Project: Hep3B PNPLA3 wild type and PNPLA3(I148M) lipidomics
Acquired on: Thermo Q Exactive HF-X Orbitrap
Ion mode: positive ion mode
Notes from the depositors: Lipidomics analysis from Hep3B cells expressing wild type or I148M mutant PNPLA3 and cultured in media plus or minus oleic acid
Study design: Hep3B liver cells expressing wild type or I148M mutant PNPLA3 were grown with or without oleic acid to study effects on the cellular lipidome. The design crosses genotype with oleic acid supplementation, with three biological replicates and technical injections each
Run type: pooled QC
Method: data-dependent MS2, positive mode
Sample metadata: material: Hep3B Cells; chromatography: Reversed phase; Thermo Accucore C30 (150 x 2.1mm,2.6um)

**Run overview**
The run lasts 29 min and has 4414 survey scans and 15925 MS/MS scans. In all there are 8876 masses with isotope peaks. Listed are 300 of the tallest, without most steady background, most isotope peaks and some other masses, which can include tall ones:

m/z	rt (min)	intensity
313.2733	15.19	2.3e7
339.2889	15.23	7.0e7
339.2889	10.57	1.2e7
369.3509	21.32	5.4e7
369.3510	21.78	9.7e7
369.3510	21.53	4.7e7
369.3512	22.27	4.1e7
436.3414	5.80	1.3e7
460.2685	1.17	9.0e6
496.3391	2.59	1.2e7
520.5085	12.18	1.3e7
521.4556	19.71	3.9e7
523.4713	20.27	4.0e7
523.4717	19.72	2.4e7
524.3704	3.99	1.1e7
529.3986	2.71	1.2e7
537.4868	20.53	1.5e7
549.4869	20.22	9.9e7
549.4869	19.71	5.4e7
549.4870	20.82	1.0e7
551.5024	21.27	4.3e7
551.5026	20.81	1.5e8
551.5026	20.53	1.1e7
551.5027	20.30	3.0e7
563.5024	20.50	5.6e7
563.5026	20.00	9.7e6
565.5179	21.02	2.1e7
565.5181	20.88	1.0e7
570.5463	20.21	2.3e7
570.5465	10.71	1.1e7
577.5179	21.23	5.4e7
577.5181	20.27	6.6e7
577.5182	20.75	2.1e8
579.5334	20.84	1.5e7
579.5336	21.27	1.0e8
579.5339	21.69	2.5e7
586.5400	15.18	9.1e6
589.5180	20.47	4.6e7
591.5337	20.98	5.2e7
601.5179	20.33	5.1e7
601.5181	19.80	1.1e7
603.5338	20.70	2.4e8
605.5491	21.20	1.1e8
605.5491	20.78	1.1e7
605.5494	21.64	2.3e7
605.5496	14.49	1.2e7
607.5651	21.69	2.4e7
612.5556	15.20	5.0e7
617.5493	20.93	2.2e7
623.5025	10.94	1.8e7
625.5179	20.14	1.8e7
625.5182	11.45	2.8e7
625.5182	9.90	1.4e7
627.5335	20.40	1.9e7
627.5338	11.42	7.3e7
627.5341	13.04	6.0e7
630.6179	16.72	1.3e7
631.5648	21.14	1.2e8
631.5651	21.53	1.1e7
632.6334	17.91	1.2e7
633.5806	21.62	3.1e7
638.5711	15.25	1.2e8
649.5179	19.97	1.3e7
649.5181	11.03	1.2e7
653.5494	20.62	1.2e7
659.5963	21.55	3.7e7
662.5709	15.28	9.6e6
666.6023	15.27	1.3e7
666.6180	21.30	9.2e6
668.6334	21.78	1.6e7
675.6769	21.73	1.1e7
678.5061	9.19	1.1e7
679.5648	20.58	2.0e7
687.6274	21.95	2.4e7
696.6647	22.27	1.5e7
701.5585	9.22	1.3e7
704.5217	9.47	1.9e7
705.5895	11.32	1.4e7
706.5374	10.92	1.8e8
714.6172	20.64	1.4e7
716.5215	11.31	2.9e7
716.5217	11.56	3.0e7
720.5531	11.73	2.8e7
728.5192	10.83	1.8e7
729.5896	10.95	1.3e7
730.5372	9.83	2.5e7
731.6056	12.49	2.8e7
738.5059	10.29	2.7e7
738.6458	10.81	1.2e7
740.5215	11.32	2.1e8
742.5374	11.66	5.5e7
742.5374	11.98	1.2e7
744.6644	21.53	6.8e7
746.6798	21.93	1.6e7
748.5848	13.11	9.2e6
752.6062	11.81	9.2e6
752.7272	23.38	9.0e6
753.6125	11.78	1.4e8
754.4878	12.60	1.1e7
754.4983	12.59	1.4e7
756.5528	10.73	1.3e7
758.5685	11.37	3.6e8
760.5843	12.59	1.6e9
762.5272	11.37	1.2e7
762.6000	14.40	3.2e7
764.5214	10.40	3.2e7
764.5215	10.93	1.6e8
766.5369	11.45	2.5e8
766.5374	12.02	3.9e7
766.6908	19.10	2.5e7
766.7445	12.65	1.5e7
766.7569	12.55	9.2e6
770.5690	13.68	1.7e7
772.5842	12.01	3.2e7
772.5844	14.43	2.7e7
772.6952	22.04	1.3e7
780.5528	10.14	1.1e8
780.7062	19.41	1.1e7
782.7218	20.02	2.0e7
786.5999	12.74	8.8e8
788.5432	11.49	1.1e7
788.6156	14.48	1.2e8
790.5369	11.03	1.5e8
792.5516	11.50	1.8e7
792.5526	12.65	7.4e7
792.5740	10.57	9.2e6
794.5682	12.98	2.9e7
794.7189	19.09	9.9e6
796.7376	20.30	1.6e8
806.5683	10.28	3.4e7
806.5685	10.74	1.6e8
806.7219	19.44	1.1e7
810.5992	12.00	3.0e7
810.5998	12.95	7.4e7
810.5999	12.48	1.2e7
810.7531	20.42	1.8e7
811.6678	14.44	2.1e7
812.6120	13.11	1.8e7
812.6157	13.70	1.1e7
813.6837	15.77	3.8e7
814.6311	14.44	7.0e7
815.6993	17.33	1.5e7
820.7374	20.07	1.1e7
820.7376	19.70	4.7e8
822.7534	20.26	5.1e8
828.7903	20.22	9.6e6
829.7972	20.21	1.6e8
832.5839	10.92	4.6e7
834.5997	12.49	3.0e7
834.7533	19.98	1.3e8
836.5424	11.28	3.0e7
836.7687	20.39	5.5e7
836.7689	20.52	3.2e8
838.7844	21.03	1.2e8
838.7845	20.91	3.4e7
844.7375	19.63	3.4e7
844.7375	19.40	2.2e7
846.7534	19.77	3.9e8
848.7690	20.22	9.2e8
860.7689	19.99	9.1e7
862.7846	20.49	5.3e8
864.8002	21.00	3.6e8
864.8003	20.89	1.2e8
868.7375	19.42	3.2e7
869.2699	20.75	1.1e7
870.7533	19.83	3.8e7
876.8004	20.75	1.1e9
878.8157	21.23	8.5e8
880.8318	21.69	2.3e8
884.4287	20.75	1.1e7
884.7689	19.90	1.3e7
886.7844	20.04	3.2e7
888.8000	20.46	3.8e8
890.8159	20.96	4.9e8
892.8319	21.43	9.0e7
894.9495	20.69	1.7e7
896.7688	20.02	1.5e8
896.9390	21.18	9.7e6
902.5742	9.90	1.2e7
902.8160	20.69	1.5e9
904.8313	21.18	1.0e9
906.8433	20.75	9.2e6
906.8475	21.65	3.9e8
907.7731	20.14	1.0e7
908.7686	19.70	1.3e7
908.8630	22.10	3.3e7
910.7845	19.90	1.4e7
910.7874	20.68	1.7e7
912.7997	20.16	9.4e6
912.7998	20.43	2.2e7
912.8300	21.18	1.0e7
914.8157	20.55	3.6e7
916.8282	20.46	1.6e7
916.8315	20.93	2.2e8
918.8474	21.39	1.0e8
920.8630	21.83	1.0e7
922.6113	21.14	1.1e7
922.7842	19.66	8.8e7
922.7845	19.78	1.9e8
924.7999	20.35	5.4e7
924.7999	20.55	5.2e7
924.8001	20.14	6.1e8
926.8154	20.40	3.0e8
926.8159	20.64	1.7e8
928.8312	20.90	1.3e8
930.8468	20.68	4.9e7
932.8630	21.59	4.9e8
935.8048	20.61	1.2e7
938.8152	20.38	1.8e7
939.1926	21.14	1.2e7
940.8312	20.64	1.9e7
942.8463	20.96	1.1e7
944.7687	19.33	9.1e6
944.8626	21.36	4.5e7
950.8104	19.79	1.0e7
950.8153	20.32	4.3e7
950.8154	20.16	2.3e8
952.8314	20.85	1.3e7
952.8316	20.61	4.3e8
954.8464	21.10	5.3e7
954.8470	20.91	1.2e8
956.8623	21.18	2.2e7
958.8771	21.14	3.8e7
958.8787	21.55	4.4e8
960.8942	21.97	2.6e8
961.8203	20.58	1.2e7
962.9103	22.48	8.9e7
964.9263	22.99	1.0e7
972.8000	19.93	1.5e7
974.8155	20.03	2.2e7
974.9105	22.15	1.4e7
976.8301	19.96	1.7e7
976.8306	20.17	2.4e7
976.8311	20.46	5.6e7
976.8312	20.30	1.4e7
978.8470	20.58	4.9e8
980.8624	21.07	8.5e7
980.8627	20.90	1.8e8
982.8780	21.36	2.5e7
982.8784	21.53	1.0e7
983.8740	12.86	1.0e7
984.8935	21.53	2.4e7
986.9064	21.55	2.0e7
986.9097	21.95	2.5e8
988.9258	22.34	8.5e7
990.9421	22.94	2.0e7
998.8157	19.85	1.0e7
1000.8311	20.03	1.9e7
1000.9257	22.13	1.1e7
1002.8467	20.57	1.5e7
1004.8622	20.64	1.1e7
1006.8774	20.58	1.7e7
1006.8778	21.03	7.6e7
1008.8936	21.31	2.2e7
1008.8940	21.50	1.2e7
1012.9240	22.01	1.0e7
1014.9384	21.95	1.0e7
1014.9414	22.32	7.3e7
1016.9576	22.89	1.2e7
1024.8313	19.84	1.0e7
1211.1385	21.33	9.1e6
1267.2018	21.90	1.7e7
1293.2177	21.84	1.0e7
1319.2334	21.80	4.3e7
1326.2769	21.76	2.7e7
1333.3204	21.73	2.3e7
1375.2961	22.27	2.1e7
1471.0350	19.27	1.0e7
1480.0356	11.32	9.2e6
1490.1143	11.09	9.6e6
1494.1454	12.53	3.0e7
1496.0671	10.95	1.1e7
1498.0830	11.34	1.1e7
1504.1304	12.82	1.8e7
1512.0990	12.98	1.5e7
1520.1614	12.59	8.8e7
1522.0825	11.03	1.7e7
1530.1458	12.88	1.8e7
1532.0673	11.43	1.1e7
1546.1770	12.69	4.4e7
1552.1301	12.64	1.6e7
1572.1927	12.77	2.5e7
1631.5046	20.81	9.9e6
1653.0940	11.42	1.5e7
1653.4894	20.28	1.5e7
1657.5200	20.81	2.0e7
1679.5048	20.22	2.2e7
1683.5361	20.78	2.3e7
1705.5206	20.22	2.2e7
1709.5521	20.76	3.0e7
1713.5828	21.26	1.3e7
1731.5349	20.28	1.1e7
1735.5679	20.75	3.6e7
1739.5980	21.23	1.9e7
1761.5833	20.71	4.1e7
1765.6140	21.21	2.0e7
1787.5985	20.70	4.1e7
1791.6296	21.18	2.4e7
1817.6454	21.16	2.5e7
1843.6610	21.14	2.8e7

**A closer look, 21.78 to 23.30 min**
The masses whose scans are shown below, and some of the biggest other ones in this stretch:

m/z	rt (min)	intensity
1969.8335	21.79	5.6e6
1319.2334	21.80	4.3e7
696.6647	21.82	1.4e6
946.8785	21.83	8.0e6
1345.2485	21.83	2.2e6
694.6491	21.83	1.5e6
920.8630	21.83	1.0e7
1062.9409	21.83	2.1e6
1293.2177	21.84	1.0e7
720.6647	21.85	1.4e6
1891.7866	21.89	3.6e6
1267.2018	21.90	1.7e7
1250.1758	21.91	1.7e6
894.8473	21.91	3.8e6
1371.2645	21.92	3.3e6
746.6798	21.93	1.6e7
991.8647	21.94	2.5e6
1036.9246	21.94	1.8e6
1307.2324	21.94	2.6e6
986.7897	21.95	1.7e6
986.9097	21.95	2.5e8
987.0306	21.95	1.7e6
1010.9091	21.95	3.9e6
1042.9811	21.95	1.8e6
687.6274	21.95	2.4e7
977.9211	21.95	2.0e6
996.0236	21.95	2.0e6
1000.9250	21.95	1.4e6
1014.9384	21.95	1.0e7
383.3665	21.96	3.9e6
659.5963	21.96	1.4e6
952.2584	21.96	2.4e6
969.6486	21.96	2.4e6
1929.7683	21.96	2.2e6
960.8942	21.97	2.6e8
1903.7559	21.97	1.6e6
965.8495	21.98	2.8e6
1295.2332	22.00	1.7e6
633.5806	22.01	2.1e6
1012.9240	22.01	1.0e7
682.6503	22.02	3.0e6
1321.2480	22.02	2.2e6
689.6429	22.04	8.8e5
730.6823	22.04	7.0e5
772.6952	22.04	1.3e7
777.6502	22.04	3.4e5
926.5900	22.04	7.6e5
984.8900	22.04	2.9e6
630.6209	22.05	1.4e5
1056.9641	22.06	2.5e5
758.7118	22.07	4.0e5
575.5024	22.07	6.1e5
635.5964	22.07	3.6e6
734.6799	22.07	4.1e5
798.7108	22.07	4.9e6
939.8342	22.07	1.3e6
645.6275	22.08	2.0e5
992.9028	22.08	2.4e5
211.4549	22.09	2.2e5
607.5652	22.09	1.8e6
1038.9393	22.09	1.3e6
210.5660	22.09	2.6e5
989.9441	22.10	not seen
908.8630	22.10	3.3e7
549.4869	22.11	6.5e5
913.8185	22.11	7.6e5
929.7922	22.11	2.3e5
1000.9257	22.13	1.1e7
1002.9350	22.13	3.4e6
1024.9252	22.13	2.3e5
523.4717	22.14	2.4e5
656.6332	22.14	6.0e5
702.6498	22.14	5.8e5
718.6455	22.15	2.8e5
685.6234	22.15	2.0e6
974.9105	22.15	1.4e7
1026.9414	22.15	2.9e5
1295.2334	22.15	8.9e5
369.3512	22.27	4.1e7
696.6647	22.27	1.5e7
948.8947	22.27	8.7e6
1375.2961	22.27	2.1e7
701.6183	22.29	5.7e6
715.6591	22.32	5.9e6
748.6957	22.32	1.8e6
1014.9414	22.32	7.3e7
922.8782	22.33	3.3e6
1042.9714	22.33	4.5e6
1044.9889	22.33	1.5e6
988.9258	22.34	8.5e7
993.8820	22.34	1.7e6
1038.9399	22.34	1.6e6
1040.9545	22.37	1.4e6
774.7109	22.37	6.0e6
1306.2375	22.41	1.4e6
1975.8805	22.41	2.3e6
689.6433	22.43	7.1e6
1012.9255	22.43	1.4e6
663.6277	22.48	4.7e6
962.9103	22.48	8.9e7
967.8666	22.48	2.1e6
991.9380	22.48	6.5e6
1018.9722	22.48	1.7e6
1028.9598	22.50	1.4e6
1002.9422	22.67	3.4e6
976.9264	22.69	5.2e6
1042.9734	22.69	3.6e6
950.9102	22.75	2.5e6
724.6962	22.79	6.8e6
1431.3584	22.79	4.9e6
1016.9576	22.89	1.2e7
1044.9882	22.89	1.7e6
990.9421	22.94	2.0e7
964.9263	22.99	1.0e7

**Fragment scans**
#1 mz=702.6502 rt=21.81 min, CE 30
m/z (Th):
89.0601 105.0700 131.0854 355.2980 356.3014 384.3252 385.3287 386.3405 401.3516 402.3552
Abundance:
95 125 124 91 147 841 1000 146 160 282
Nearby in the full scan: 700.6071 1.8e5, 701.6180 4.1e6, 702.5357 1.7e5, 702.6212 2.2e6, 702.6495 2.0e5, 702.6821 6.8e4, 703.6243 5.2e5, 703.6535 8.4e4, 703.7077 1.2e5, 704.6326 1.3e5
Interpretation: Unassigned. The spectrum may be mixed.

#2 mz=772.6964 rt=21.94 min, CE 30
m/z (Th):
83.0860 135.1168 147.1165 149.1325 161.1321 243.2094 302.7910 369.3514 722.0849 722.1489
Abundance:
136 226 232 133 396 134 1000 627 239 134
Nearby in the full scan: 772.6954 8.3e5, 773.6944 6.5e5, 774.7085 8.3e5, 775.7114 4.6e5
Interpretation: Ion formula probably C53H90NO2+.
Peak formulas, by exact mass:
369.3514 = C27H45+
161.1321 = C12H17+
149.1325 = C11H17+
147.1165 = C11H15+
135.1168 = C10H15+
83.0860 = C6H11+

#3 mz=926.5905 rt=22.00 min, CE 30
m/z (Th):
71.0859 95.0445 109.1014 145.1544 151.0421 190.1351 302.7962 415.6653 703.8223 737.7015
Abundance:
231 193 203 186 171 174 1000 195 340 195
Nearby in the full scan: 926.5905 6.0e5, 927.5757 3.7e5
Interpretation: Unknown.

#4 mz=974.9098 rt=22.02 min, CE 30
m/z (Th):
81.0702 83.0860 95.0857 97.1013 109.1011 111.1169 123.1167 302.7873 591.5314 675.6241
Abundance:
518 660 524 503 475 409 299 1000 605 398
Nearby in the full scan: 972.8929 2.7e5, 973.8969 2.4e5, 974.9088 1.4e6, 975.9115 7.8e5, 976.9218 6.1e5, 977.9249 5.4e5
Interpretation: The ion is C62H120NO6+. Likely class: Glycerolipids.
Peak formulas, by exact mass:
123.1167 = C9H15+
111.1169 = C8H15+
109.1011 = C8H13+
97.1013 = C7H13+
95.0857 = C7H11+
83.0860 = C6H11+
81.0702 = C6H9+

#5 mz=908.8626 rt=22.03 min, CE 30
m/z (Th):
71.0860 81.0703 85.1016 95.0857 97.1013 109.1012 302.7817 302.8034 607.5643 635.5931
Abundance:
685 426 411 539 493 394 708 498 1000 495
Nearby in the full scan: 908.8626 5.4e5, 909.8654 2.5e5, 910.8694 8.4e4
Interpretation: Level 3: TG 54:0 | C57H110O6 | [M+NH4]+. Sum composition; the individual chains are not resolved.
Peak formulas, by exact mass:
109.1012 = C8H13+
97.1013 = C7H13+
95.0857 = C7H11+
85.1016 = C6H13+
81.0703 = C6H9+
71.0860 = C5H11+

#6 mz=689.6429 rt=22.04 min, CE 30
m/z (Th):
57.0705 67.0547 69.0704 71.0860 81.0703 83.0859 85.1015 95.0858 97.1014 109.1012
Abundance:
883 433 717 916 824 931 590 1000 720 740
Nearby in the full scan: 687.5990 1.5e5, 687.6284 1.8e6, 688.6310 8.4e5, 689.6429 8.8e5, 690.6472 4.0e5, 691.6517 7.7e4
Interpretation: Ion formula probably C45H85O4+.
Peak formulas, by exact mass:
109.1012 = C8H13+
97.1014 = C7H13+
95.0858 = C7H11+
85.1015 = C6H13+
83.0859 = C6H11+
81.0703 = C6H9+
71.0860 = C5H11+
69.0704 = C5H9+
67.0547 = C5H7+
57.0705 = C4H9+

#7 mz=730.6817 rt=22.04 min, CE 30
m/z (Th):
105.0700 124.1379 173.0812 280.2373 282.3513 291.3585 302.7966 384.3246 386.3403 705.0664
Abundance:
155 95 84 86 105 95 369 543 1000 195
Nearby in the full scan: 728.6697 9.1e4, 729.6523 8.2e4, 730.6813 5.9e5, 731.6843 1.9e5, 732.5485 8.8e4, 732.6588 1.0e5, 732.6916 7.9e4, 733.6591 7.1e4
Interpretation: Unassigned.

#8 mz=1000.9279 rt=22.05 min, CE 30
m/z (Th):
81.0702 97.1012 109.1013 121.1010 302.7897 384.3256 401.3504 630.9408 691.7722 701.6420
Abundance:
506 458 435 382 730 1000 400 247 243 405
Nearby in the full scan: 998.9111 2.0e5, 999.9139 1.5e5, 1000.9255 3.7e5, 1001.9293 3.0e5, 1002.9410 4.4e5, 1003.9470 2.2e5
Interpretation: Not annotated.

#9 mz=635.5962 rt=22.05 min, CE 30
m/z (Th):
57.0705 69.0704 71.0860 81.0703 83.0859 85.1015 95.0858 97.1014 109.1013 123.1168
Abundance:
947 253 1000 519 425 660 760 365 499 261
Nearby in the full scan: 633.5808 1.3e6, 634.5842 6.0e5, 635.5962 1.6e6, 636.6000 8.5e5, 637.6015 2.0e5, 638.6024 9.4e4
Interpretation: Ion formula probably C41H79O4+. Likely class: Glycerolipids.
Peak formulas, by exact mass:
123.1168 = C9H15+
109.1013 = C8H13+
97.1014 = C7H13+
95.0858 = C7H11+
85.1015 = C6H13+
83.0859 = C6H11+
81.0703 = C6H9+
71.0860 = C5H11+
69.0704 = C5H9+
57.0705 = C4H9+

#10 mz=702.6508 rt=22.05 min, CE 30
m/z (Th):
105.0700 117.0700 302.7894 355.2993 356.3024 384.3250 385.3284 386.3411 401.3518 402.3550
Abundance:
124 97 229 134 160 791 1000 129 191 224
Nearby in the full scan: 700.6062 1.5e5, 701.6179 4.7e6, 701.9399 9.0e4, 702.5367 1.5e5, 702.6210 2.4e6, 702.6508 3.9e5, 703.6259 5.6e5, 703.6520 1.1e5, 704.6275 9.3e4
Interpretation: No confident match or formula. The spectrum may be mixed.

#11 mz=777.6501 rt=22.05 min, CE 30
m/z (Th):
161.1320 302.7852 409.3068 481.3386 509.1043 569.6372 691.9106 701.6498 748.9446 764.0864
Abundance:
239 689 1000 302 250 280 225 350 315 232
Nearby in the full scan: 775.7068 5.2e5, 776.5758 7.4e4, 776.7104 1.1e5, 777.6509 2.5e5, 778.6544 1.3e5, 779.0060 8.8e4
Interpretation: The ion is C53H86NaO2+. This ion alone may not settle the call. Some main peaks are unassigned, so the spectrum may be mixed.

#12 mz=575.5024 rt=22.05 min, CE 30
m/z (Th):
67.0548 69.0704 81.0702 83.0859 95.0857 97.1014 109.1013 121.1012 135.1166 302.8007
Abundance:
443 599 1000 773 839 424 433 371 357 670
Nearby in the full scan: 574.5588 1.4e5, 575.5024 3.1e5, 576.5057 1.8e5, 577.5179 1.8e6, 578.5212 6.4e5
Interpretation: Ion formula probably C37H67O4+.
Peak formulas, by exact mass:
135.1166 = C10H15+
121.1012 = C9H13+
109.1013 = C8H13+
97.1014 = C7H13+
95.0857 = C7H11+
83.0859 = C6H11+
81.0702 = C6H9+
69.0704 = C5H9+
67.0548 = C5H7+

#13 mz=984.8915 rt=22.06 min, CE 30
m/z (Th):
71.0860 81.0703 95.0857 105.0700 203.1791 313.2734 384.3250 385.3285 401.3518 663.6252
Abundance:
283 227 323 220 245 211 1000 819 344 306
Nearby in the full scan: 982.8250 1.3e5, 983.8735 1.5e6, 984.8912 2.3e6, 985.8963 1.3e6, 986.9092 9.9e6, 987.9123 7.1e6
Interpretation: Unassigned.

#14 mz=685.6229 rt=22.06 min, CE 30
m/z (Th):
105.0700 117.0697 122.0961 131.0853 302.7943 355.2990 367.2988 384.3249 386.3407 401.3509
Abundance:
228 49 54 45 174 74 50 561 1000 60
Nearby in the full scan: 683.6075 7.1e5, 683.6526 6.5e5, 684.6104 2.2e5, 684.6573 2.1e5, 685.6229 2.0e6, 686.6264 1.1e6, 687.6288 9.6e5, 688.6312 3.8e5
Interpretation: Ion formula probably C44H81N2O3+.

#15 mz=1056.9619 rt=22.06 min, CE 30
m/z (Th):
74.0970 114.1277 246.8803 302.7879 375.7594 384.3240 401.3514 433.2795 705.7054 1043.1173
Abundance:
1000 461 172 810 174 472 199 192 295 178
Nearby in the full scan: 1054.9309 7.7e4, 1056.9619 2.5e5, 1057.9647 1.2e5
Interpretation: Unassigned.

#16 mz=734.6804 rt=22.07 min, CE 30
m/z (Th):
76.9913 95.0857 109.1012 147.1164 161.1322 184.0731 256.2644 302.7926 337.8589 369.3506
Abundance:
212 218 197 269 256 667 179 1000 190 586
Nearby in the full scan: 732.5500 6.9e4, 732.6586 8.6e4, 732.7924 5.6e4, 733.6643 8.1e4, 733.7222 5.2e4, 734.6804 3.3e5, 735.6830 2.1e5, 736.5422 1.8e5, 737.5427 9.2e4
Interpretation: Level 3: CE 23:3 | C50H84O2 | [M+NH4]+. The chain is known only by its carbons and double bonds.
Peak formulas, by exact mass:
256.2644 = C16H34NO+
161.1322 = C12H17+
147.1164 = C11H15+
109.1012 = C8H13+
95.0857 = C7H11+

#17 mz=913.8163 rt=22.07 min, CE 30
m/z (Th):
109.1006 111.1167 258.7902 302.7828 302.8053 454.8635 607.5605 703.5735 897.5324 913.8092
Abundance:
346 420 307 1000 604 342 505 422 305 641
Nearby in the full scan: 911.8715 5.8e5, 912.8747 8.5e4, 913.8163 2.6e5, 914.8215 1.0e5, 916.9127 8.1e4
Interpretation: Appears at about the same time as scan 5, and together they fit one molecule, C57H110O6, as [M+NH4]+ there and [M+Na]+ here. From this scan alone: Unknown.

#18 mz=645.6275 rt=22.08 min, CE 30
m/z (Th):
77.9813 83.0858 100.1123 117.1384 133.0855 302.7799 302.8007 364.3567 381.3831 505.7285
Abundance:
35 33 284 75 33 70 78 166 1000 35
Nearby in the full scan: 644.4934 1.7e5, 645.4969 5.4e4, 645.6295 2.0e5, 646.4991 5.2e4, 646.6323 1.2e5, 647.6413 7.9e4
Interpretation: The ion is C42H81N2O2+.

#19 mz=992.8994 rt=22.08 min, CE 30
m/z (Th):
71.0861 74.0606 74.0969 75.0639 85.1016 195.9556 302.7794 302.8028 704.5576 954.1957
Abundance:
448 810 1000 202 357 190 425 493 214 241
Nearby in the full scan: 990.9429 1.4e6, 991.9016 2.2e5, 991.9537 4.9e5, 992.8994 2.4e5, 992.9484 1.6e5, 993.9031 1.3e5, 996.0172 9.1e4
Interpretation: Not annotated.

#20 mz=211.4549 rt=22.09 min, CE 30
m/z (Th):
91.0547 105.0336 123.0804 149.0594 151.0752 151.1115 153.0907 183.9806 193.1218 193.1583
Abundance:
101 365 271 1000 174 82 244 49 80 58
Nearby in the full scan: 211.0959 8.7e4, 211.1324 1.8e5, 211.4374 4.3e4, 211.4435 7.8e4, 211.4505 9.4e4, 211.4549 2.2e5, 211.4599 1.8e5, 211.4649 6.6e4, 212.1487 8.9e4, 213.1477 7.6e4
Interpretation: No confident match or formula. The spectrum may be mixed.

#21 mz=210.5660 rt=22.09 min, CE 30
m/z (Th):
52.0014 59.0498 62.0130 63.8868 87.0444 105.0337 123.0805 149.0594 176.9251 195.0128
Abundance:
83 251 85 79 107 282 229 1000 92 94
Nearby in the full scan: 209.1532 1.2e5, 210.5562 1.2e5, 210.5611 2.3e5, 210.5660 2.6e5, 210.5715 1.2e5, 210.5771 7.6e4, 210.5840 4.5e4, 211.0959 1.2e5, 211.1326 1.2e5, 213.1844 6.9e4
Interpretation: No annotation. The spectrum may be mixed.

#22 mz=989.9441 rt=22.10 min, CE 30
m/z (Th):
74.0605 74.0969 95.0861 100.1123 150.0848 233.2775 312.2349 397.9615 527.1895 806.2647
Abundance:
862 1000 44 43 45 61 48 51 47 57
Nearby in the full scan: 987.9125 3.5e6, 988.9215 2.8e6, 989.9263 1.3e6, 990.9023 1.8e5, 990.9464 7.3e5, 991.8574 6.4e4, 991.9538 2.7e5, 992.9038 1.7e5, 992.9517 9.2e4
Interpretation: No annotation.

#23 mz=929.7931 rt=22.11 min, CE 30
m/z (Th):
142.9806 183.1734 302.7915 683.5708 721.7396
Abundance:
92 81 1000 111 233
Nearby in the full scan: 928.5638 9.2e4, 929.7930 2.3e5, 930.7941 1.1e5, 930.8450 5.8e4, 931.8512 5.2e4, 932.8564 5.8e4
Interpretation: Elutes with scan 5, and together they fit one molecule, C57H110O6, as [M+NH4]+ there and [M+K]+ here. That would make the ion C57H110KO6+.

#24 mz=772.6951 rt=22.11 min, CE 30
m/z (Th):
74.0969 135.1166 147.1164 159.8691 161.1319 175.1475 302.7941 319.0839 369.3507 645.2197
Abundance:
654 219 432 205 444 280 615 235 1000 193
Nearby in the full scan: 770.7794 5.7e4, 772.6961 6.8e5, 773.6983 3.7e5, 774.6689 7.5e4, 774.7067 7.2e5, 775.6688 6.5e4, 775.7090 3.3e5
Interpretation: The ion is C53H90NO2+.

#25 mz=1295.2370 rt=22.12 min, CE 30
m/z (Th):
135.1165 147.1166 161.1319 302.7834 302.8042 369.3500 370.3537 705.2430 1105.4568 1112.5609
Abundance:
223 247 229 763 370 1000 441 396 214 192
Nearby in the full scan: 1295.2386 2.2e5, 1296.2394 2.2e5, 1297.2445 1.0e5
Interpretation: Ion formula probably C88H160NO4+. This ion alone may not settle the call. Some main peaks are unassigned, so the spectrum may be mixed.

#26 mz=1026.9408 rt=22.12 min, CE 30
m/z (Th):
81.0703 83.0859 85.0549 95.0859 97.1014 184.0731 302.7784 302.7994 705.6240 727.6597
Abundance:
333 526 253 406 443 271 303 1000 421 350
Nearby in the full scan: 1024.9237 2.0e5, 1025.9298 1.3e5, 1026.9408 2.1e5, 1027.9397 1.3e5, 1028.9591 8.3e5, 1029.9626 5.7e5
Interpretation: Ion formula probably C66H124NO6+.
Peak formulas, by exact mass:
727.6597 = C48H87O4+
97.1014 = C7H13+
95.0859 = C7H11+
83.0859 = C6H11+
81.0703 = C6H9+

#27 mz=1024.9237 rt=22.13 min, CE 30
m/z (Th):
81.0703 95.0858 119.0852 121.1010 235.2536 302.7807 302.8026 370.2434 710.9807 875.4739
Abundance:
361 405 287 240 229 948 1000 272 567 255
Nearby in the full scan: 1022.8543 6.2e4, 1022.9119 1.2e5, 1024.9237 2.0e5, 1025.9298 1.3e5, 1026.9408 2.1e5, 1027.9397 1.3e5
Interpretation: No confident match or formula.

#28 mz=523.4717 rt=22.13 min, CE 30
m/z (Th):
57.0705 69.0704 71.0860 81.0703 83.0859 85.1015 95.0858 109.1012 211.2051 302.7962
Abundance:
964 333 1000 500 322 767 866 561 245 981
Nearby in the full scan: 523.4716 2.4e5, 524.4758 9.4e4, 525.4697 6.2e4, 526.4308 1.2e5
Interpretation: Likely formula C33H64O5 ([M+H-H2O]+, ion C33H63O4+). Likely class: Glycerolipids.
Peak formulas, by exact mass:
109.1012 = C8H13+
95.0858 = C7H11+
85.1015 = C6H13+
83.0859 = C6H11+
81.0703 = C6H9+
71.0860 = C5H11+
69.0704 = C5H9+
57.0705 = C4H9+

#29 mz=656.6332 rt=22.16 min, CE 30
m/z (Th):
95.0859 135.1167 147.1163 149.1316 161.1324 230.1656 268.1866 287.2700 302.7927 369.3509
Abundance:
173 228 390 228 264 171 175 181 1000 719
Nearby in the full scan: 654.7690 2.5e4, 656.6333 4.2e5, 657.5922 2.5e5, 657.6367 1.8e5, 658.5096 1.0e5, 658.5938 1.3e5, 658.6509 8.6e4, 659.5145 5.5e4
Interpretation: The ion is C44H82NO2+.

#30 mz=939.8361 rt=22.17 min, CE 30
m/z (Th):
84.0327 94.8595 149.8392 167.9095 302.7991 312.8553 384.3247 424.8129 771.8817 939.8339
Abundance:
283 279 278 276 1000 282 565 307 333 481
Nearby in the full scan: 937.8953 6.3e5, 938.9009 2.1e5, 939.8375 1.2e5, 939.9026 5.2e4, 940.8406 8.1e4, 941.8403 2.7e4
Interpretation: Ion formula probably C59H112NaO6+. This ion alone may not settle the call. Some main peaks are unassigned, so the spectrum may be mixed.

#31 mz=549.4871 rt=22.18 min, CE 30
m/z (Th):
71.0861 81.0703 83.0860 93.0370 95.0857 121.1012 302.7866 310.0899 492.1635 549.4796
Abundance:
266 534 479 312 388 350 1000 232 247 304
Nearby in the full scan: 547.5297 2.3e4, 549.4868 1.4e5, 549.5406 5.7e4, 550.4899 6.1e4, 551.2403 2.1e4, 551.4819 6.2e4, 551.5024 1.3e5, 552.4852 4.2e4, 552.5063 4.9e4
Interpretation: Ion formula probably C35H65O4+.

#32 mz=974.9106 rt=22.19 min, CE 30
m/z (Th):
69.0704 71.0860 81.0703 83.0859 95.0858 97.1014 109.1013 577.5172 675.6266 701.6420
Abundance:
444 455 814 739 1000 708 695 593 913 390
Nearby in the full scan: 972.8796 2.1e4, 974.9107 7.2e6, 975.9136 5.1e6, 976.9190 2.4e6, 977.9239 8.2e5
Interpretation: Lipid: TG 59:2 (C62H116O6, [M+NH4]+).
Peak formulas, by exact mass:
109.1013 = C8H13+
97.1014 = C7H13+
95.0858 = C7H11+
83.0859 = C6H11+
81.0703 = C6H9+
71.0860 = C5H11+
69.0704 = C5H9+

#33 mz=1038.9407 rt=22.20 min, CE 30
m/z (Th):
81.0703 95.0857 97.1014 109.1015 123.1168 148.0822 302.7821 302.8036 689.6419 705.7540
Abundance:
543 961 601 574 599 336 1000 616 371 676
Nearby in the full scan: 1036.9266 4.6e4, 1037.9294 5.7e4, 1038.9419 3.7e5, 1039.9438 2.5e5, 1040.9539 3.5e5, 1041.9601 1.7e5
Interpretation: Ion formula probably C67H124NO6+.
Peak formulas, by exact mass:
123.1168 = C9H15+
109.1015 = C8H13+
97.1014 = C7H13+
95.0857 = C7H11+
81.0703 = C6H9+

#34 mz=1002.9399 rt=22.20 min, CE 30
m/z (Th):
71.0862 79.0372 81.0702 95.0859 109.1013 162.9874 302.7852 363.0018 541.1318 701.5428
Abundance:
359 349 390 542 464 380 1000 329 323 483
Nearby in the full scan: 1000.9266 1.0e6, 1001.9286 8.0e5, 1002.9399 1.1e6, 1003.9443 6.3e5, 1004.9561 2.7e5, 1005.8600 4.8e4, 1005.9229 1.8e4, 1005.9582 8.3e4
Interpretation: Ion formula probably C64H124NO6+. A better scan would help confirm this. Some main peaks are unassigned, so the spectrum may be mixed.

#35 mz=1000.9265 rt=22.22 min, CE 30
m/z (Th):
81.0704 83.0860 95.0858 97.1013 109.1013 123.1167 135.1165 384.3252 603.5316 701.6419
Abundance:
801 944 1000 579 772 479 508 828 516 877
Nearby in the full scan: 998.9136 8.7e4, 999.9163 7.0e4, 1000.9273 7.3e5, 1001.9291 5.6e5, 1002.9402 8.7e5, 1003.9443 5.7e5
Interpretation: Not annotated.

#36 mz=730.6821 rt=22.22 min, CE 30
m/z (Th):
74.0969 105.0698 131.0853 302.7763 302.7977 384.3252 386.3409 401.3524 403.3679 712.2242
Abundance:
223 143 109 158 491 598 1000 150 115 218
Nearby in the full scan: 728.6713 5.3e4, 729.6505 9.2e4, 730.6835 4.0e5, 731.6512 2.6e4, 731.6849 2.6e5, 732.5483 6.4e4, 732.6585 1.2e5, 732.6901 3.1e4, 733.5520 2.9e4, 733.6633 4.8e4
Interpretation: Unassigned.

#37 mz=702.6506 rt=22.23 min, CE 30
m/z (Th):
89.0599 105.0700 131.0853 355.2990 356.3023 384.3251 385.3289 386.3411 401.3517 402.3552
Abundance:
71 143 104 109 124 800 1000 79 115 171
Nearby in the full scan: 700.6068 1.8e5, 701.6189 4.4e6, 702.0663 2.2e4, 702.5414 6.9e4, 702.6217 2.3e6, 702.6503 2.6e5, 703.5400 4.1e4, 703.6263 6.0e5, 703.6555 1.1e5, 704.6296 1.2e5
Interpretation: Not annotated. The spectrum may be mixed.

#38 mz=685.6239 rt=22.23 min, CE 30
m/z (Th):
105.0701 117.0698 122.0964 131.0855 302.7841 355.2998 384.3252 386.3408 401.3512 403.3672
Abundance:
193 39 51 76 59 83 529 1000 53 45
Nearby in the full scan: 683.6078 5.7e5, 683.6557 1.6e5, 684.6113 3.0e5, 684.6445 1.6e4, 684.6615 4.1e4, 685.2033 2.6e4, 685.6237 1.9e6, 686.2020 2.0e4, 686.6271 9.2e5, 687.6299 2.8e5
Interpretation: Ion formula probably C44H81N2O3+.

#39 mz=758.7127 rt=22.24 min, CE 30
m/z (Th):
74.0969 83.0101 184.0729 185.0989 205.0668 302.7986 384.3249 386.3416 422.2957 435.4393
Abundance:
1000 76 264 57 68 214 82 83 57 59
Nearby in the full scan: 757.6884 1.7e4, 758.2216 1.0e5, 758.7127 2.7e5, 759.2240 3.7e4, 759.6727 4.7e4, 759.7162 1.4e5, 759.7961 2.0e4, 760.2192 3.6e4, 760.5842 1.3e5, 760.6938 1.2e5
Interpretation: Formula candidates: C51H93NNaO+ 0.23; C48H92N3O3+ 0.17; C46H97NO4P+ 0.13.

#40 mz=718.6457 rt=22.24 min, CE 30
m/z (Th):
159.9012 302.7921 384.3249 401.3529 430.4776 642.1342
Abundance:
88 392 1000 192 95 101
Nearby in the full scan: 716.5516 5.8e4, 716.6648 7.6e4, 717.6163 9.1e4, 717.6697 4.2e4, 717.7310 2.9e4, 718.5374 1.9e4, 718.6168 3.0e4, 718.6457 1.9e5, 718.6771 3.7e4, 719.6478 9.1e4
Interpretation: Ion formula probably C47H85NNaO2+. This ion alone may not settle the call.
Peak formulas, by exact mass:
384.3249 = C24H43NNaO+

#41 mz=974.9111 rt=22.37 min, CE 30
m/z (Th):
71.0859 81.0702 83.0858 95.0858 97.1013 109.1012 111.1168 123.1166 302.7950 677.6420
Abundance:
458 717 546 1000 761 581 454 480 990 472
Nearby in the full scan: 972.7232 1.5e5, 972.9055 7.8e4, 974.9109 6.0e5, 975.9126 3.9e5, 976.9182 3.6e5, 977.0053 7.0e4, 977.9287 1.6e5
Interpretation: Likely formula C62H116O6 ([M+NH4]+, ion C62H120NO6+). A better scan would help confirm this.
Peak formulas, by exact mass:
123.1166 = C9H15+
111.1168 = C8H15+
109.1012 = C8H13+
97.1013 = C7H13+
95.0858 = C7H11+
83.0858 = C6H11+
81.0702 = C6H9+
71.0859 = C5H11+

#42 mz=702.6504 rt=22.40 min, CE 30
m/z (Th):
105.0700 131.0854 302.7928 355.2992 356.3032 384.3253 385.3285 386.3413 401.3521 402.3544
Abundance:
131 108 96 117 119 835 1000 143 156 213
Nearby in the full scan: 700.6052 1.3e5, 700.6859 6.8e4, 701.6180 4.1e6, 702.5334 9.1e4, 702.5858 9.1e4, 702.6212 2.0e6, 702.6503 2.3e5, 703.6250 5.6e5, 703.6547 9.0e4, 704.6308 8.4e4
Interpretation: Unknown. The spectrum may be mixed.

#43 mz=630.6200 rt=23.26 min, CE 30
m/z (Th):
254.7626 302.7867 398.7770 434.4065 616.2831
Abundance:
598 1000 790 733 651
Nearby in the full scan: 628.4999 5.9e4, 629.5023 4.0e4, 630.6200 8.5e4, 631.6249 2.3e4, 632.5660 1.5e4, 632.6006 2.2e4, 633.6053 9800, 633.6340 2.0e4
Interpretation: Reads as inorganic or metal-containing ion.

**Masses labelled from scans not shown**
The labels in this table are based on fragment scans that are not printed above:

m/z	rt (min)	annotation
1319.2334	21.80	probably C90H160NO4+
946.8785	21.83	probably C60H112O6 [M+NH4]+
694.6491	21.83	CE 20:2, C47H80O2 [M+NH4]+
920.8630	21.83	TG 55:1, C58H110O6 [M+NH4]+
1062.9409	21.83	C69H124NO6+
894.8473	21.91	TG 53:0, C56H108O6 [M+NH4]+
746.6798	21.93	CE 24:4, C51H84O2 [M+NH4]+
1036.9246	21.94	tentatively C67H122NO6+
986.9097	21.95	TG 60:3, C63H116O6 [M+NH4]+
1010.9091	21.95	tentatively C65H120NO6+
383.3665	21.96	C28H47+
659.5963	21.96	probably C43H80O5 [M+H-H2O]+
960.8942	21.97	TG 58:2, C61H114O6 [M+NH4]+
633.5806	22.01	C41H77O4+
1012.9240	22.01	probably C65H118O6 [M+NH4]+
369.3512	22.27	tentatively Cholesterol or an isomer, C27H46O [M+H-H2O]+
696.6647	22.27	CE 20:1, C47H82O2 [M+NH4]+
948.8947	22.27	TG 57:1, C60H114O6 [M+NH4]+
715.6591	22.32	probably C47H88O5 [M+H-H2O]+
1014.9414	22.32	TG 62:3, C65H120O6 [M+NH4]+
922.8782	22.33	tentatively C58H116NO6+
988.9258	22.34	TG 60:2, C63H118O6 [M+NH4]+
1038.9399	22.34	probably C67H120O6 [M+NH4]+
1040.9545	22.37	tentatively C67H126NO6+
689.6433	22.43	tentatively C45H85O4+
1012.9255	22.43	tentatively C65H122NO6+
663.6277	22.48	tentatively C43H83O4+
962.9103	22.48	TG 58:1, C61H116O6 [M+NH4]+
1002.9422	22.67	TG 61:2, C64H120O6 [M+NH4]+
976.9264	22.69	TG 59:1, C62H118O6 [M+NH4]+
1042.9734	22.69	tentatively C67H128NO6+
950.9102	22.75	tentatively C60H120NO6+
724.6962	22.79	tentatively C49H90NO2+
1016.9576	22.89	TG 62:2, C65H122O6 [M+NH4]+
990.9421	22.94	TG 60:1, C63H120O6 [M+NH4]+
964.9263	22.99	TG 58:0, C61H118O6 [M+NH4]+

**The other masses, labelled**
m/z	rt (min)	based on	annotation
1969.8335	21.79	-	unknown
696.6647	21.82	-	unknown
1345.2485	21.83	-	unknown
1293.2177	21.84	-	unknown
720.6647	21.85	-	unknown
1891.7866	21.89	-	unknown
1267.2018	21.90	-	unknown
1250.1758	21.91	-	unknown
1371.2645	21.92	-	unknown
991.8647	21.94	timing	probably [M+Na]+ of the molecule that gives 986.9097 (TG 60:3)
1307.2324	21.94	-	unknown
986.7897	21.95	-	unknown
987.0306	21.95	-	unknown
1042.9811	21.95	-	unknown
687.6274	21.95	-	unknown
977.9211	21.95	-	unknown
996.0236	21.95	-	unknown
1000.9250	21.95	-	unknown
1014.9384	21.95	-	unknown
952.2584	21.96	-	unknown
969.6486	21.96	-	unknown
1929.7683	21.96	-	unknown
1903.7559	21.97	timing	probably [2M+NH4]+ of the molecule that gives 960.8942 (TG 58:2)
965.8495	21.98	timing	probably [M+Na]+ of the molecule that gives 960.8942 (TG 58:2)
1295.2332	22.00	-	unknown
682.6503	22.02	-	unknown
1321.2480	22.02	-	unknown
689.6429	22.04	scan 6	tentatively C45H85O4+
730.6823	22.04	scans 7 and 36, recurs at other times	unknown (perhaps background, or a peak's tail)
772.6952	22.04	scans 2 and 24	tentatively C53H90NO2+
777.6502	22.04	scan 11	probably C53H86NaO2+ (the spectrum may be mixed)
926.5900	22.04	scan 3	unknown
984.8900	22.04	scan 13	unknown
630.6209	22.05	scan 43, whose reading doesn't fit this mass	unknown
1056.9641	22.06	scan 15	unknown
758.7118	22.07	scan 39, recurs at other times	unknown (perhaps background, or a peak's tail)
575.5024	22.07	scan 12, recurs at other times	tentatively C37H67O4+ (perhaps background, or a peak's tail)
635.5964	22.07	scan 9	tentatively C41H79O4+
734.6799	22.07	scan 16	CE 23:3, C50H84O2 [M+NH4]+
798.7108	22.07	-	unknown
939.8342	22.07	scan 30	tentatively C59H112NaO6+ (the spectrum may be mixed)
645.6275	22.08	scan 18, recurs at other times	probably C42H81N2O2+ (perhaps background, or a peak's tail)
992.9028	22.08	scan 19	unknown
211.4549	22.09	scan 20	unknown
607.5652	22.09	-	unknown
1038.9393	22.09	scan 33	tentatively C67H124NO6+
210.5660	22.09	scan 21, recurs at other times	unknown (perhaps background, or a peak's tail)
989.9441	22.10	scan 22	unknown
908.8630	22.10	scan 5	TG 54:0, C57H110O6 [M+NH4]+
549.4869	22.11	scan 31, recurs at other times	tentatively C35H65O4+ (perhaps background, or a peak's tail)
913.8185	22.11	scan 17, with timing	probably [M+Na]+ of the molecule that gives 908.8630 (TG 54:0)
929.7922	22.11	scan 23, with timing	probably [M+K]+ of the molecule that gives 908.8630 (TG 54:0)
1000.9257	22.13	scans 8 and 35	unknown
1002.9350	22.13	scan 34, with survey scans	probably an isotope peak of 1000.9257, and not the ion that its scan alone suggests
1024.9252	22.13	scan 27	unknown
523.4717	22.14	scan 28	probably C33H64O5 [M+H-H2O]+
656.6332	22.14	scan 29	probably C44H82NO2+
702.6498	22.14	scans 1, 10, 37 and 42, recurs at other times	unknown (perhaps background, or a peak's tail)
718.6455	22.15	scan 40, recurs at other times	tentatively C47H85NNaO2+ (perhaps background, or a peak's tail)
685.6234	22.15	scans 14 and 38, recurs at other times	tentatively C44H81N2O3+ (perhaps background, or a peak's tail)
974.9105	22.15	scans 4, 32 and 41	TG 59:2, C62H116O6 [M+NH4]+
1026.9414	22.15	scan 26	tentatively C66H124NO6+
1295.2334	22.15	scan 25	tentatively C88H160NO4+ (the spectrum may be mixed)
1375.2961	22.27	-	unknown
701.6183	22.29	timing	probably [M+Na]+ of the molecule that gives 696.6647 (CE 20:1)
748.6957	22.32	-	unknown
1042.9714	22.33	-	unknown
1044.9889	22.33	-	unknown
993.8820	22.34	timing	probably [M+Na]+ of the molecule that gives 988.9258 (TG 60:2)
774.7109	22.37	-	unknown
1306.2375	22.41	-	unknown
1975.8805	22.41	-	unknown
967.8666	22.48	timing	probably [M+Na]+ of the molecule that gives 962.9103 (TG 58:1)
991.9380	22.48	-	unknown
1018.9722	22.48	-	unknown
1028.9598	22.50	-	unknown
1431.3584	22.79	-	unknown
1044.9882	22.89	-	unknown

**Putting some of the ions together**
- At 21.95 min, 2 masses probably come from one molecule, TG 60:3 (C63H116O6): 986.9097 [M+NH4]+ and 991.8647 [M+Na]+.
- At 21.97 min, 3 masses probably come from one molecule, TG 58:2 (C61H114O6): 960.8942 [M+NH4]+, 965.8495 [M+Na]+ and 1903.7559 [2M+NH4]+.
- At 22.10 min, 3 masses probably come from one molecule, TG 54:0 (C57H110O6): 908.8630 [M+NH4]+, 913.8185 [M+Na]+ and 929.7922 [M+K]+.
- At 22.27 min, 2 masses probably come from one molecule, CE 20:1 (C47H82O2): 696.6647 [M+NH4]+ and 701.6183 [M+Na]+.
- At 22.34 min, 2 masses probably come from one molecule, TG 60:2 (C63H118O6): 988.9258 [M+NH4]+ and 993.8820 [M+Na]+.
- At 22.48 min, 2 masses probably come from one molecule, TG 58:1 (C61H116O6): 962.9103 [M+NH4]+ and 967.8666 [M+Na]+.